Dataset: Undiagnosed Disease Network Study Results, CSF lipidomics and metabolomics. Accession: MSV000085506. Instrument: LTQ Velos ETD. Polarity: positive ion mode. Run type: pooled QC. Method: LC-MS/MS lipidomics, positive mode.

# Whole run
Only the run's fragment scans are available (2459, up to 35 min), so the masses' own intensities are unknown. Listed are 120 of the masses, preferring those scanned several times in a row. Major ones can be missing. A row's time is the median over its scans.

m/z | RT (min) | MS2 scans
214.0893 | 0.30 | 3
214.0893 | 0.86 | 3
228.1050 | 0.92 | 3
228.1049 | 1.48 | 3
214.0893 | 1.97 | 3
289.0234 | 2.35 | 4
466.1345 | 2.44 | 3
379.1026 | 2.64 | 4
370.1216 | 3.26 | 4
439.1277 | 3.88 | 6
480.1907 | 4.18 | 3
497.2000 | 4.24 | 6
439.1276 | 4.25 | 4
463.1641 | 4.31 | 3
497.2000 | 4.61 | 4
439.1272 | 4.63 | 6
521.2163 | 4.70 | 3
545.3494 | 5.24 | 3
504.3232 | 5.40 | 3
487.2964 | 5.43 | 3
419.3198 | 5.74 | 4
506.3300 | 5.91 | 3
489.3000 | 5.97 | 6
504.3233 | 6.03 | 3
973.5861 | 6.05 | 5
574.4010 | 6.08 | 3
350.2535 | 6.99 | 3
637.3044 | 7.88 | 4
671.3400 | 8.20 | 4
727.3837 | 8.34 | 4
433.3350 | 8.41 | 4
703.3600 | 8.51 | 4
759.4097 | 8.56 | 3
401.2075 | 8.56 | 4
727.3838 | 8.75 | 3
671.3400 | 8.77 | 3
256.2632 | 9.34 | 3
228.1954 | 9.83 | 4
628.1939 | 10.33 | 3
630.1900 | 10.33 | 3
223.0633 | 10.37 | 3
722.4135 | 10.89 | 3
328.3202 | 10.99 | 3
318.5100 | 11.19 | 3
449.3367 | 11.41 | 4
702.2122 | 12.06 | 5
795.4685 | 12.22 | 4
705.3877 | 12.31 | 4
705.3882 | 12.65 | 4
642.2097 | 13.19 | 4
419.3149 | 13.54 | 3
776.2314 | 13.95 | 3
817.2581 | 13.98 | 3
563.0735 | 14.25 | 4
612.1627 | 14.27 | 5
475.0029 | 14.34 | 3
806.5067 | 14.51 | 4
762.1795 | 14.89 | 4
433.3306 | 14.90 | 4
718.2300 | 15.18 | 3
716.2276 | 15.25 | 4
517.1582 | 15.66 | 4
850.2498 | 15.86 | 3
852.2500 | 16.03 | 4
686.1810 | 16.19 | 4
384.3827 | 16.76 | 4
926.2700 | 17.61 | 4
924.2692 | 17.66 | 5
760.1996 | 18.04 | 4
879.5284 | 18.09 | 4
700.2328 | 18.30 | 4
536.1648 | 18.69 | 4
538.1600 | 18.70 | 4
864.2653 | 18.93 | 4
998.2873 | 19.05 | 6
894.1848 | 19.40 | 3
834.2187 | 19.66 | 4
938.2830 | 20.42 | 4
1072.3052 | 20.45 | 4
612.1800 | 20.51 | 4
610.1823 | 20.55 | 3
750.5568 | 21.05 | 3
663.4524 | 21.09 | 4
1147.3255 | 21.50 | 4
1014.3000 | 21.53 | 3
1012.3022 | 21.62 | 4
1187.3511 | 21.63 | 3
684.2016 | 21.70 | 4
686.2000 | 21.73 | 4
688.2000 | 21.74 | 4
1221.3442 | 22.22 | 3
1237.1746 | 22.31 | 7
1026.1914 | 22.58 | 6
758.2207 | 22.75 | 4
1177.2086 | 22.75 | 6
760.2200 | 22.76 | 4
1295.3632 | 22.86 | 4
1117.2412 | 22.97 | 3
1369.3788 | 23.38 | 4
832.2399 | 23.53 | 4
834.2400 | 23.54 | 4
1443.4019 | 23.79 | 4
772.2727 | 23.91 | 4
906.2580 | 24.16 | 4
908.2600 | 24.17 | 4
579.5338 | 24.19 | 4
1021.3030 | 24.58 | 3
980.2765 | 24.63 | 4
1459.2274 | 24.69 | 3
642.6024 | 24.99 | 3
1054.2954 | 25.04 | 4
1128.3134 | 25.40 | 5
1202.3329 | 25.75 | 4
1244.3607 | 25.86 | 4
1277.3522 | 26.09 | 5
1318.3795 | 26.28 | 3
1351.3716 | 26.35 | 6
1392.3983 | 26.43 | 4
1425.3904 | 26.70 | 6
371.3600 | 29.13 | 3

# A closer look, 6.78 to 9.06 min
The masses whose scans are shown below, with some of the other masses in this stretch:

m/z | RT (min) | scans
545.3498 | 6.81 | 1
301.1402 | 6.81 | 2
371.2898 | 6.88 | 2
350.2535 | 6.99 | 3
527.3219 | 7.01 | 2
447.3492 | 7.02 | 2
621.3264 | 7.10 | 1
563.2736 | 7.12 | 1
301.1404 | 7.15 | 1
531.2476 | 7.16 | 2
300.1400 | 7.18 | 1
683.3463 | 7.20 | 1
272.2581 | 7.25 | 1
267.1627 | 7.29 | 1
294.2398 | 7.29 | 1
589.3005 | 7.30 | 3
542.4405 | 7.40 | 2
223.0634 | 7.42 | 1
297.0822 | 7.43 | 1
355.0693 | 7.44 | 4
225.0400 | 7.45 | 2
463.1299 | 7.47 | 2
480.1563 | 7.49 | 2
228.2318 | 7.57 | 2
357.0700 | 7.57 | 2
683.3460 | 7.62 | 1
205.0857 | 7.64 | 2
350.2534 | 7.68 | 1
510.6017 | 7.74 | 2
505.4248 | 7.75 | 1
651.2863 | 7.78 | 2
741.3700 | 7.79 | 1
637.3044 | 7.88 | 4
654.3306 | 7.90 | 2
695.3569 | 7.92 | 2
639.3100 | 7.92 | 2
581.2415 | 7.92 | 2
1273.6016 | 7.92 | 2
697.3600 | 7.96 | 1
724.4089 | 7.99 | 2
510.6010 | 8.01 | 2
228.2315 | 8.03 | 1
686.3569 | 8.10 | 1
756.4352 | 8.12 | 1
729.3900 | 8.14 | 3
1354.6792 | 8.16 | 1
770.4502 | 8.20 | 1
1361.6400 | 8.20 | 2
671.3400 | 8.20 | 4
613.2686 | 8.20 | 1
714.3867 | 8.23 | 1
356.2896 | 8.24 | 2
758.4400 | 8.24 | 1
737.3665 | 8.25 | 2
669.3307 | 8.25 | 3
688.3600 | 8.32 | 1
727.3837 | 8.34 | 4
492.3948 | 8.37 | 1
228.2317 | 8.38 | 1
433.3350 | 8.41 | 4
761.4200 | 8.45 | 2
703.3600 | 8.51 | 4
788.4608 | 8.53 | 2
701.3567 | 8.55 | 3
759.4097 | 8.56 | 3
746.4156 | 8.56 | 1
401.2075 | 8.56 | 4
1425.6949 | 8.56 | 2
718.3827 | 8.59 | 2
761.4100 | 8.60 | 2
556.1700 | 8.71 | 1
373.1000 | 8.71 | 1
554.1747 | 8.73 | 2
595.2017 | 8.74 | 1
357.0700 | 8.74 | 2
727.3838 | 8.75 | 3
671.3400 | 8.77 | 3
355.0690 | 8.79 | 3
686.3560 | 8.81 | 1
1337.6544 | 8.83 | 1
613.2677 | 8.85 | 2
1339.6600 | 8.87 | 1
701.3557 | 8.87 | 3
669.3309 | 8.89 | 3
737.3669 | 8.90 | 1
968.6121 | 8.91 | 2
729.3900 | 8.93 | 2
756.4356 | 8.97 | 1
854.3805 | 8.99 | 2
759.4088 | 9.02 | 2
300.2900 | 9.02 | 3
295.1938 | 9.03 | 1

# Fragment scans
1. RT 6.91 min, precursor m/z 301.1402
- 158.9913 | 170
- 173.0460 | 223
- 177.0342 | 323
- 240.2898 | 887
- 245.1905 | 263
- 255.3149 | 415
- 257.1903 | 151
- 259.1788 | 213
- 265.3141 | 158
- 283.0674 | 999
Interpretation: Ion formula C16H22NaO4+; adduct and structure open. Another ion of the same compound would help confirm this.

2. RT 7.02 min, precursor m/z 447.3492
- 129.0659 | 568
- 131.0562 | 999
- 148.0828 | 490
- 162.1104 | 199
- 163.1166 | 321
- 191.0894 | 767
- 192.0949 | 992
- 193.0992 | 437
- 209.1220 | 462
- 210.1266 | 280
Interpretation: Small ions: 129.0659 C5H9N2O2+.

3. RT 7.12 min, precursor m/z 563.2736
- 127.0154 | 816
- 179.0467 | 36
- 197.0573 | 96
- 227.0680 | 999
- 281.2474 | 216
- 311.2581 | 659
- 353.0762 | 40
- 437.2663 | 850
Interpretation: Candidate ion formulas, none certain: C23H49O11P2+, score 0.30.

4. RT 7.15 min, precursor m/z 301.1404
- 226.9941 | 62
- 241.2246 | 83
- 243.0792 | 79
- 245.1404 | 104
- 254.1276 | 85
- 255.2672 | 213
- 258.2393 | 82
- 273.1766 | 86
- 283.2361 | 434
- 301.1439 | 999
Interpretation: Ion formula C16H22NaO4+; adduct and structure open. Another ion of the same compound would help confirm this.

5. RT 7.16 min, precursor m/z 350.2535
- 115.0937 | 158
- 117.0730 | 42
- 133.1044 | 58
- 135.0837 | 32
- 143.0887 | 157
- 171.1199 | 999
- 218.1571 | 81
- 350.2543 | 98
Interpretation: Candidate ion formulas, none certain: C18H40NOS2+, score 0.16.

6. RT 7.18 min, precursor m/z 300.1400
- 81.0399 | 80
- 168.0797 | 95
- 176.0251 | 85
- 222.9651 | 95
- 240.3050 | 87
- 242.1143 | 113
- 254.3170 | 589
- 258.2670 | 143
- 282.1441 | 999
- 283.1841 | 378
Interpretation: Unknown.

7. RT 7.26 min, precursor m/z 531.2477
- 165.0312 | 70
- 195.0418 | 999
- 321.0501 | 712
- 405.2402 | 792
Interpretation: Candidate ion formulas, none certain: C22H45O10P2+, score 0.38; C27H41NaO7P+, score 0.31.

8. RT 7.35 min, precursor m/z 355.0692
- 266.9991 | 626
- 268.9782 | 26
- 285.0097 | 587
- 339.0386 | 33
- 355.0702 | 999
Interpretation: Reads as siloxane background ion. Estimated probability 0.95.

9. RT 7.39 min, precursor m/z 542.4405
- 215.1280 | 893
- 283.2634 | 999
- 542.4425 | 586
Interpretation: Tentative composition C31H60NO6+. Estimated probability 0.67.
Ranked candidates for C31H60NO6 [M]+:
- CCCCCCCCCCCCCCCC(=O)OCC[N+](C)(C)CCOC(=O)CCCCCCCC(=O)O (in silico) 15%
- other 85%
Fragment ions:
- 542.4425: precursor
- 283.2634: C18H35O2+
- 215.1280: C11H19O4+

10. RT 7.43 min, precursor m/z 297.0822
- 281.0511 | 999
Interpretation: Reads as siloxane background ion. Estimated probability 0.95.

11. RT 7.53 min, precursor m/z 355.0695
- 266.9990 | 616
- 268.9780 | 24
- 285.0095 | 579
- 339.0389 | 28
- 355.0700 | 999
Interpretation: Reads as siloxane background ion. Estimated probability 0.95.

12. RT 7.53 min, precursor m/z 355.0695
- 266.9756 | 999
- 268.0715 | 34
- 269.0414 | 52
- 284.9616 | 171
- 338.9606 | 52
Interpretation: Reads as siloxane background ion. This scan alone may not settle the call. Estimated probability 0.93.

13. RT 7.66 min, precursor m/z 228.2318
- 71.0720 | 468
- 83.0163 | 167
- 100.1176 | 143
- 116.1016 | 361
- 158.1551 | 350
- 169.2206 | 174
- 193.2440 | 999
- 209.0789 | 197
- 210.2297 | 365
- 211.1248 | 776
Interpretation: Tentative composition C14H30NO+. This scan alone may not settle the call. Much of the strong signal is not assigned to this ion.

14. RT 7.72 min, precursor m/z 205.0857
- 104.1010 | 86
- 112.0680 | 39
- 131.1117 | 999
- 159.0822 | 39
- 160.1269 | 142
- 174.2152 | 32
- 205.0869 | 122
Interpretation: Tentative composition C12H13O3+. This scan alone may not settle the call. Much of the strong signal is not assigned to this ion.

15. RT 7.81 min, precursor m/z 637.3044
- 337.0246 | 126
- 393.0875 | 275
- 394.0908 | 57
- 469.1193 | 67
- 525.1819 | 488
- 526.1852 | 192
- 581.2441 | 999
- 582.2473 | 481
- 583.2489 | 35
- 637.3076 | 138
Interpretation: Tentative composition C33H51O8P2+. Estimated probability 0.58.
Ranked candidates for C33H50O8P2 [M+H]+:
- CC(C)(C)c1ccc(OP2(=O)OCC3(CO2)COP(=O)(Oc2ccc(C(C)(C)C)cc2C(C)(C)C)OC3)c(C(C)(C)C)c1 47%
- other 53%
Fragment ions:
- 637.3076: precursor
- 581.2441: C29H43O8P2+ loss of C4H8
- 525.1819: C25H35O8P2+ loss of C8H16
- 469.1193: C21H27O8P2+ loss of C12H24
- 393.0875: C15H23O8P2+
- 337.0246: C11H15O8P2+

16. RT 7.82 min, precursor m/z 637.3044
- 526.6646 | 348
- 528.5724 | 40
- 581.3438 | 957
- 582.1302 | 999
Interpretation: Tentative composition C33H51O8P2+. Another ion of the same compound would help confirm this. Much of the strong signal is not assigned to this ion.

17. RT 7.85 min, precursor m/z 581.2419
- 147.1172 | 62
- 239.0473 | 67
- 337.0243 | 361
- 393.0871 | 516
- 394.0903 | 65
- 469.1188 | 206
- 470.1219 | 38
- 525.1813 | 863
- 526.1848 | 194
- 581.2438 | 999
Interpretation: Neutral losses: C4H8 to 525.1813. Small ions: 147.1172 C11H15+.

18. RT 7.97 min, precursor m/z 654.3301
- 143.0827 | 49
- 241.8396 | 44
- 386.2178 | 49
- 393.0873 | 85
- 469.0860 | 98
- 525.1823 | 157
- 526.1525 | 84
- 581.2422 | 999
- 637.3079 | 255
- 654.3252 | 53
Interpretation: Tentative composition C33H54NO8P2+. Estimated probability 0.58.
Ranked candidates for C33H50O8P2 [M+NH4]+:
- CC(C)(C)c1ccc(OP2(=O)OCC3(CO2)COP(=O)(Oc2ccc(C(C)(C)C)cc2C(C)(C)C)OC3)c(C(C)(C)C)c1 33%
- other 67%
Fragment ions:
- 654.3252: precursor
- 581.2422: C29H43O8P2+ loss of C4H11N
- 393.0873: C15H23O8P2+

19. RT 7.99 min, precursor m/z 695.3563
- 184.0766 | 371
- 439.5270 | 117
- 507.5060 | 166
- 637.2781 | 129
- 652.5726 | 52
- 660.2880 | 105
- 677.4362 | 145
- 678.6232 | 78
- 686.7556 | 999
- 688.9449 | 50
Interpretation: Tentative composition C35H57N2O8P2+. Another ion of the same compound would help confirm this. Much of the strong signal is not assigned to this ion.

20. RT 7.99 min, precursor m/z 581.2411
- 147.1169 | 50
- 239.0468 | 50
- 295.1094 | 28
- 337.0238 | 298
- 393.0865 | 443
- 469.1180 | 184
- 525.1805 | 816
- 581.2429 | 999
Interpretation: Neutral losses: C4H8 to 525.1805. Small ions: 147.1169 C11H15+. Candidate ion formulas, none certain: C23H42NaO15+, score 0.27.

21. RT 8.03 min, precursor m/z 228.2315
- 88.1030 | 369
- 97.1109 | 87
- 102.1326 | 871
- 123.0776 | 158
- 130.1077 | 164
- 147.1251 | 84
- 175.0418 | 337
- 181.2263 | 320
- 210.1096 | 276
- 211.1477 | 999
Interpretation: Tentative composition C14H30NO+. This scan alone may not settle the call. Much of the strong signal is not assigned to this ion.

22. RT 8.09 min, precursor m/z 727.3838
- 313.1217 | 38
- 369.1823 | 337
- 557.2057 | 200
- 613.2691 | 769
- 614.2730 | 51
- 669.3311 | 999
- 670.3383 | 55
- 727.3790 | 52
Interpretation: Candidate ion formulas, none certain: C32H59N2O16+, score 0.14.

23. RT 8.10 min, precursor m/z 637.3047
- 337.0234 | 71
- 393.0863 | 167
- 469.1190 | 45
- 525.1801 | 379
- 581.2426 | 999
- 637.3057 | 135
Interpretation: Tentative composition C33H51O8P2+. Another ion of the same compound would help confirm this. Estimated probability 0.64.
Fragment ions:
- 637.3057: precursor
- 581.2426: C29H43O8P2+ loss of C4H8
- 525.1801: C25H35O8P2+ loss of C8H16
- 469.1190: C21H27O8P2+ loss of C12H24
- 393.0863: C15H23O8P2+
- 337.0234: C11H15O8P2+

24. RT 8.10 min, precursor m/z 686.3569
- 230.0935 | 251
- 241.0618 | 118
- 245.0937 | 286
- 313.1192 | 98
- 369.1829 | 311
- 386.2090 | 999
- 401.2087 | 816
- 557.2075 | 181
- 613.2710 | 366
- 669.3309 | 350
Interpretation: Neutral losses: NH3 to 669.3309.

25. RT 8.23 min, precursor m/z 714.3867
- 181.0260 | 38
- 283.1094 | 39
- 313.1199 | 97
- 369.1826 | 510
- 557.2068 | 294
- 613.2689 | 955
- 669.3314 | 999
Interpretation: Neutral losses: C2H7N to 669.3314. Candidate ion formulas, none certain: C30H61NNaO16+, score 0.18.

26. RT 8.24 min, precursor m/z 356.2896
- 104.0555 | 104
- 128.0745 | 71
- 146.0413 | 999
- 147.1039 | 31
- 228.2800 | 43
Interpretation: Ion formula C19H38N3O3+; adduct and structure open. This scan alone may not settle the call. Much of the strong signal is not assigned to this ion.

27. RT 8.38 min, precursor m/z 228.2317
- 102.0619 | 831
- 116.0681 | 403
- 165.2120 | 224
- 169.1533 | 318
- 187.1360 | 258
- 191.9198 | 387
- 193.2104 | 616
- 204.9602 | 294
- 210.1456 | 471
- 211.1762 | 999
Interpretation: Tentative composition C14H30NO+. This scan alone may not settle the call. Much of the strong signal is not assigned to this ion.

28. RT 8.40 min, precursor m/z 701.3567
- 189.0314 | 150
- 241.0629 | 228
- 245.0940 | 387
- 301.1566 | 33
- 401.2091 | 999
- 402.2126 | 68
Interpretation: Tentative composition C35H59O10P2+. Estimated probability 0.75.
Fragment ions:
- 401.2091: C20H34O6P+
- 245.0940: C11H18O4P+
- 241.0629: C11H14O4P+
- 189.0314: C7H10O4P+

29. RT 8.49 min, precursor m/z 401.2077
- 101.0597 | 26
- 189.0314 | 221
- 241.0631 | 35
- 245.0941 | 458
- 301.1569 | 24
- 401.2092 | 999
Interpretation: Candidate ion formulas, none certain: C20H34O6P+, score 0.53. Assuming C20H34O6P+: fragment formulas: 301.1569 C15H26O4P+, 245.0941 C11H18O4P+, 241.0631 C11H14O4P+, 189.0314 C7H10O4P+, 101.0597 C5H9O2+.

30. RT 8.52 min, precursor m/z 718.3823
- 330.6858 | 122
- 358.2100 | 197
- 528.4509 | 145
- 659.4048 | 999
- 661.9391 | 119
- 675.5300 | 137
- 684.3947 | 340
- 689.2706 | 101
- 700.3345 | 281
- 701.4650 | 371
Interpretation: Tentative composition C35H62NO10P2+. Another ion of the same compound would help confirm this. Much of the strong signal is not assigned to this ion.

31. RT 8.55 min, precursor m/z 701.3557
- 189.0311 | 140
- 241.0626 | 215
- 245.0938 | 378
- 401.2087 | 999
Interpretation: Tentative composition C35H59O10P2+. Estimated probability 0.75.
Fragment ions:
- 401.2087: C20H34O6P+
- 245.0938: C11H18O4P+
- 241.0626: C11H14O4P+
- 189.0311: C7H10O4P+

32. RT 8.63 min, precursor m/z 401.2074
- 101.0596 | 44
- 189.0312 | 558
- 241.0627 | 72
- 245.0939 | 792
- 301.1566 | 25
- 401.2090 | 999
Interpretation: Small ions: 101.0596 C5H9O2+. Candidate ion formulas, none certain: C20H34O6P+, score 0.32.

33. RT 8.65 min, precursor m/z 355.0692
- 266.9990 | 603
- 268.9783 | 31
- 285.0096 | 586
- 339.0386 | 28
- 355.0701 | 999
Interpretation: Reads as siloxane background ion. Estimated probability 0.95.

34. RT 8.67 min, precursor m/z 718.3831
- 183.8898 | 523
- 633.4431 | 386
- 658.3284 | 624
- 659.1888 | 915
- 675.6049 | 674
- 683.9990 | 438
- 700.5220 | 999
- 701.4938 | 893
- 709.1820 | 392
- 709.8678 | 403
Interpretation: Tentative composition C35H62NO10P2+. Another ion of the same compound would help confirm this. Much of the strong signal is not assigned to this ion.

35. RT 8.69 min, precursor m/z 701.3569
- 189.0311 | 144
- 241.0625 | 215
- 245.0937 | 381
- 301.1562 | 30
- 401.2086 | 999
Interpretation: Tentative composition C35H59O10P2+. Estimated probability 0.75.
Fragment ions:
- 401.2086: C20H34O6P+
- 245.0937: C11H18O4P+
- 241.0625: C11H14O4P+
- 189.0311: C7H10O4P+

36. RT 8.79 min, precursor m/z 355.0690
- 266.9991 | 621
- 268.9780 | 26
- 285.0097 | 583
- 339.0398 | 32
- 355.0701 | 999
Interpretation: Reads as siloxane background ion. Estimated probability 0.95.

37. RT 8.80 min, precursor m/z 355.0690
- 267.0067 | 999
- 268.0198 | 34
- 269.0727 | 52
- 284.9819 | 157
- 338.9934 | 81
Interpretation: Reads as siloxane background ion. This scan alone may not settle the call. Estimated probability 0.93.

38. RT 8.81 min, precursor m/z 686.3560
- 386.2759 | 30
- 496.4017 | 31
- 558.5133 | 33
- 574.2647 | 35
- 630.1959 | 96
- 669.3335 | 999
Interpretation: Unassigned.

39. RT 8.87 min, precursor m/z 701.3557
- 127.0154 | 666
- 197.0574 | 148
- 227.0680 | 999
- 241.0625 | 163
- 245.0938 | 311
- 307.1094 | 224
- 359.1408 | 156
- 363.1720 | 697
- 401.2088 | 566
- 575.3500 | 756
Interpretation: Tentative composition C35H59O10P2+. Estimated probability 0.56.
Fragment ions:
- 575.3500: C33H52O6P+ loss of C2H7O4P
- 401.2088: C20H34O6P+
- 363.1720: C20H28O4P+
- 359.1408: C20H24O4P+
- 307.1094: C16H20O4P+
- 245.0938: C11H18O4P+
- 241.0625: C11H14O4P+
- 227.0680: C7H16O6P+
- 197.0574: C6H14O5P+
- 127.0154: C2H8O4P+

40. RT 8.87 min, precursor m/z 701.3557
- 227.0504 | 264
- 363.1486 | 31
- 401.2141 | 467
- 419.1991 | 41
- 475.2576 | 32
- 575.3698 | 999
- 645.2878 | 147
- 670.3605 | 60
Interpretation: Tentative composition C35H59O10P2+. This scan alone may not settle the call.

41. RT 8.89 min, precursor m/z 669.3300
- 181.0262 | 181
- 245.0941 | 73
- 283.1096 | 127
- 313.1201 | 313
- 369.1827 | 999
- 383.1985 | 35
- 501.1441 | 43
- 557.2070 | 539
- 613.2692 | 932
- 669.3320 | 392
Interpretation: Neutral losses: C4H8 to 613.2692. Candidate ion formulas, none certain: C34H55O9P2+, score 0.26.

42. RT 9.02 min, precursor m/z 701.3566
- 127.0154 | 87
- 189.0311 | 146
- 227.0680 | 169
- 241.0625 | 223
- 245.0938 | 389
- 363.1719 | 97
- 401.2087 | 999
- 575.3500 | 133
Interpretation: Tentative composition C35H59O10P2+. Estimated probability 0.56.
Fragment ions:
- 575.3500: C33H52O6P+ loss of C2H7O4P
- 401.2087: C20H34O6P+
- 363.1719: C20H28O4P+
- 245.0938: C11H18O4P+
- 241.0625: C11H14O4P+
- 227.0680: C7H16O6P+
- 189.0311: C7H10O4P+
- 127.0154: C2H8O4P+

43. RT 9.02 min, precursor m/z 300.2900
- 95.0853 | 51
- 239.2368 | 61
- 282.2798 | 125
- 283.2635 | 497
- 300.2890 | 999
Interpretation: Ion C18H38NO2+, likely [M+H]+ of C18H37NO2; structure open. Estimated probability 0.74.
Ranked candidates for C18H37NO2 [M+H]+:
- Palmitoylethanolamide, CCCCCCCCCCCCCCCC(=O)NCCO 19%
- other 81%
Fragment ions:
- 300.2890: precursor
- 283.2635: C18H35O2+ loss of NH3
- 282.2798: C18H36NO+ loss of H2O
- 239.2368: C16H31O+ loss of C2H7NO
- 95.0853: C7H11+

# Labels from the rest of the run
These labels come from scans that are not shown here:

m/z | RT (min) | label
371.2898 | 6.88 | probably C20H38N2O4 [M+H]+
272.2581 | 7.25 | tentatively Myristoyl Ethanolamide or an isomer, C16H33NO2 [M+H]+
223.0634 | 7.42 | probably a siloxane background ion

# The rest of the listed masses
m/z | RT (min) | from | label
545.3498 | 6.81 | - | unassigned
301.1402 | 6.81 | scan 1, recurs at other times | probably C16H22NaO4+ (perhaps background, or a peak's tail)
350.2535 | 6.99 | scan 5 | unassigned
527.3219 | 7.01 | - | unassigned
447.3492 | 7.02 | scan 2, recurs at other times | unassigned (perhaps background, or a peak's tail)
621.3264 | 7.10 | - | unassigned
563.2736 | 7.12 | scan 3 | unassigned
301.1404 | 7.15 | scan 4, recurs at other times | probably C16H22NaO4+ (perhaps background, or a peak's tail)
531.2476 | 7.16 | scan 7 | unassigned
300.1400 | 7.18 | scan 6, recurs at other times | unassigned (perhaps background, or a peak's tail)
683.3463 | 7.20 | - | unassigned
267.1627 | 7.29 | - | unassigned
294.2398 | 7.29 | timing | probably [M+Na]+ of the molecule that gives 272.2581 (tentatively Myristoyl Ethanolamide or an isomer)
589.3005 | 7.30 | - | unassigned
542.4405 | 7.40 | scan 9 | tentatively C31H60NO6+
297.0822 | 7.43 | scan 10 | probably a siloxane background ion
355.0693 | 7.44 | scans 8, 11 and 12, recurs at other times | probably a siloxane background ion (perhaps background, or a peak's tail)
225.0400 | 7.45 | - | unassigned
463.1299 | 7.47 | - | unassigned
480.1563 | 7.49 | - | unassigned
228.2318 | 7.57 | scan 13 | tentatively C14H30NO+ (the spectrum may be mixed)
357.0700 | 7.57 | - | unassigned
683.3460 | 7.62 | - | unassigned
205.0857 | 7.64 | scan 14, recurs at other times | tentatively C12H13O3+ (the spectrum may be mixed) (perhaps background, or a peak's tail)
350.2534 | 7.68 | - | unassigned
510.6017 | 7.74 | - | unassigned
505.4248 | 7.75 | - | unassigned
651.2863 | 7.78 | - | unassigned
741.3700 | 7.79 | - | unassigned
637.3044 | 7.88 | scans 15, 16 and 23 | tentatively C33H51O8P2+
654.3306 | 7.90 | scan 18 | tentatively C33H54NO8P2+
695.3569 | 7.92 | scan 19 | tentatively C35H57N2O8P2+ (the spectrum may be mixed)
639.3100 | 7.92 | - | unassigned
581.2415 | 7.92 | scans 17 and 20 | unassigned
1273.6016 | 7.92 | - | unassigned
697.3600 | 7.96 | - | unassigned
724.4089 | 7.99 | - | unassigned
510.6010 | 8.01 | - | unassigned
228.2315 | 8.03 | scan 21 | tentatively C14H30NO+ (the spectrum may be mixed)
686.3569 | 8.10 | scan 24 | unassigned
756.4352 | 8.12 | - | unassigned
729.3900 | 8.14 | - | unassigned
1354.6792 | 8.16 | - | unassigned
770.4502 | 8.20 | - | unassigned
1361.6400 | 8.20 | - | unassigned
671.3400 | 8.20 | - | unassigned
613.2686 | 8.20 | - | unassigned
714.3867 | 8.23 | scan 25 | unassigned
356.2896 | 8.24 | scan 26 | probably C19H38N3O3+ (the spectrum may be mixed)
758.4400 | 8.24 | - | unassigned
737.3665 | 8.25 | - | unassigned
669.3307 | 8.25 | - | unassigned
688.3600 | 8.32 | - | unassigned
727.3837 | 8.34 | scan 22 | unassigned
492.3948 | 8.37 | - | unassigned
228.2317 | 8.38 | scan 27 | tentatively C14H30NO+ (the spectrum may be mixed)
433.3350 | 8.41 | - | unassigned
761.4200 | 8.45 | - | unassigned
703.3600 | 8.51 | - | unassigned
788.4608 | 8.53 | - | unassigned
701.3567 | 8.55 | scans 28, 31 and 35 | tentatively C35H59O10P2+
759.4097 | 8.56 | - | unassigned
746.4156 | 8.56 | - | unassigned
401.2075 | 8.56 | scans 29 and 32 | unassigned
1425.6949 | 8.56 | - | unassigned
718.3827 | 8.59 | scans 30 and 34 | tentatively C35H62NO10P2+ (the spectrum may be mixed)
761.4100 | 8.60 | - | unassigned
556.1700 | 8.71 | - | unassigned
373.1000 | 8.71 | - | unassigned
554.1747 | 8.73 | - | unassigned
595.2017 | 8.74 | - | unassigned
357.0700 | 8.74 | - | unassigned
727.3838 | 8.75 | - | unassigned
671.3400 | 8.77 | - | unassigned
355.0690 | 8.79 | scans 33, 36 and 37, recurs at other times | probably a siloxane background ion (perhaps background, or a peak's tail)
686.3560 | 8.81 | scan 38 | unassigned
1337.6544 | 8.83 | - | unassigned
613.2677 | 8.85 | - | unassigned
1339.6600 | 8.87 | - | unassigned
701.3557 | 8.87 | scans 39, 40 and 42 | tentatively C35H59O10P2+
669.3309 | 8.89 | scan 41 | unassigned
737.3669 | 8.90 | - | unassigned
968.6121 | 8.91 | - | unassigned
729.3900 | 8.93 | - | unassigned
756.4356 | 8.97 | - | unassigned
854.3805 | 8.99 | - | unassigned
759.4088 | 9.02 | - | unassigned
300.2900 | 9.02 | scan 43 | probably C18H37NO2 [M+H]+
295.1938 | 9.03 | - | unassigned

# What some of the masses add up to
- At 7.25 min, 2 masses probably come from one molecule, tentatively Myristoyl Ethanolamide or an isomer (C16H33NO2): 272.2581 [M+H]+ and 294.2398 [M+Na]+.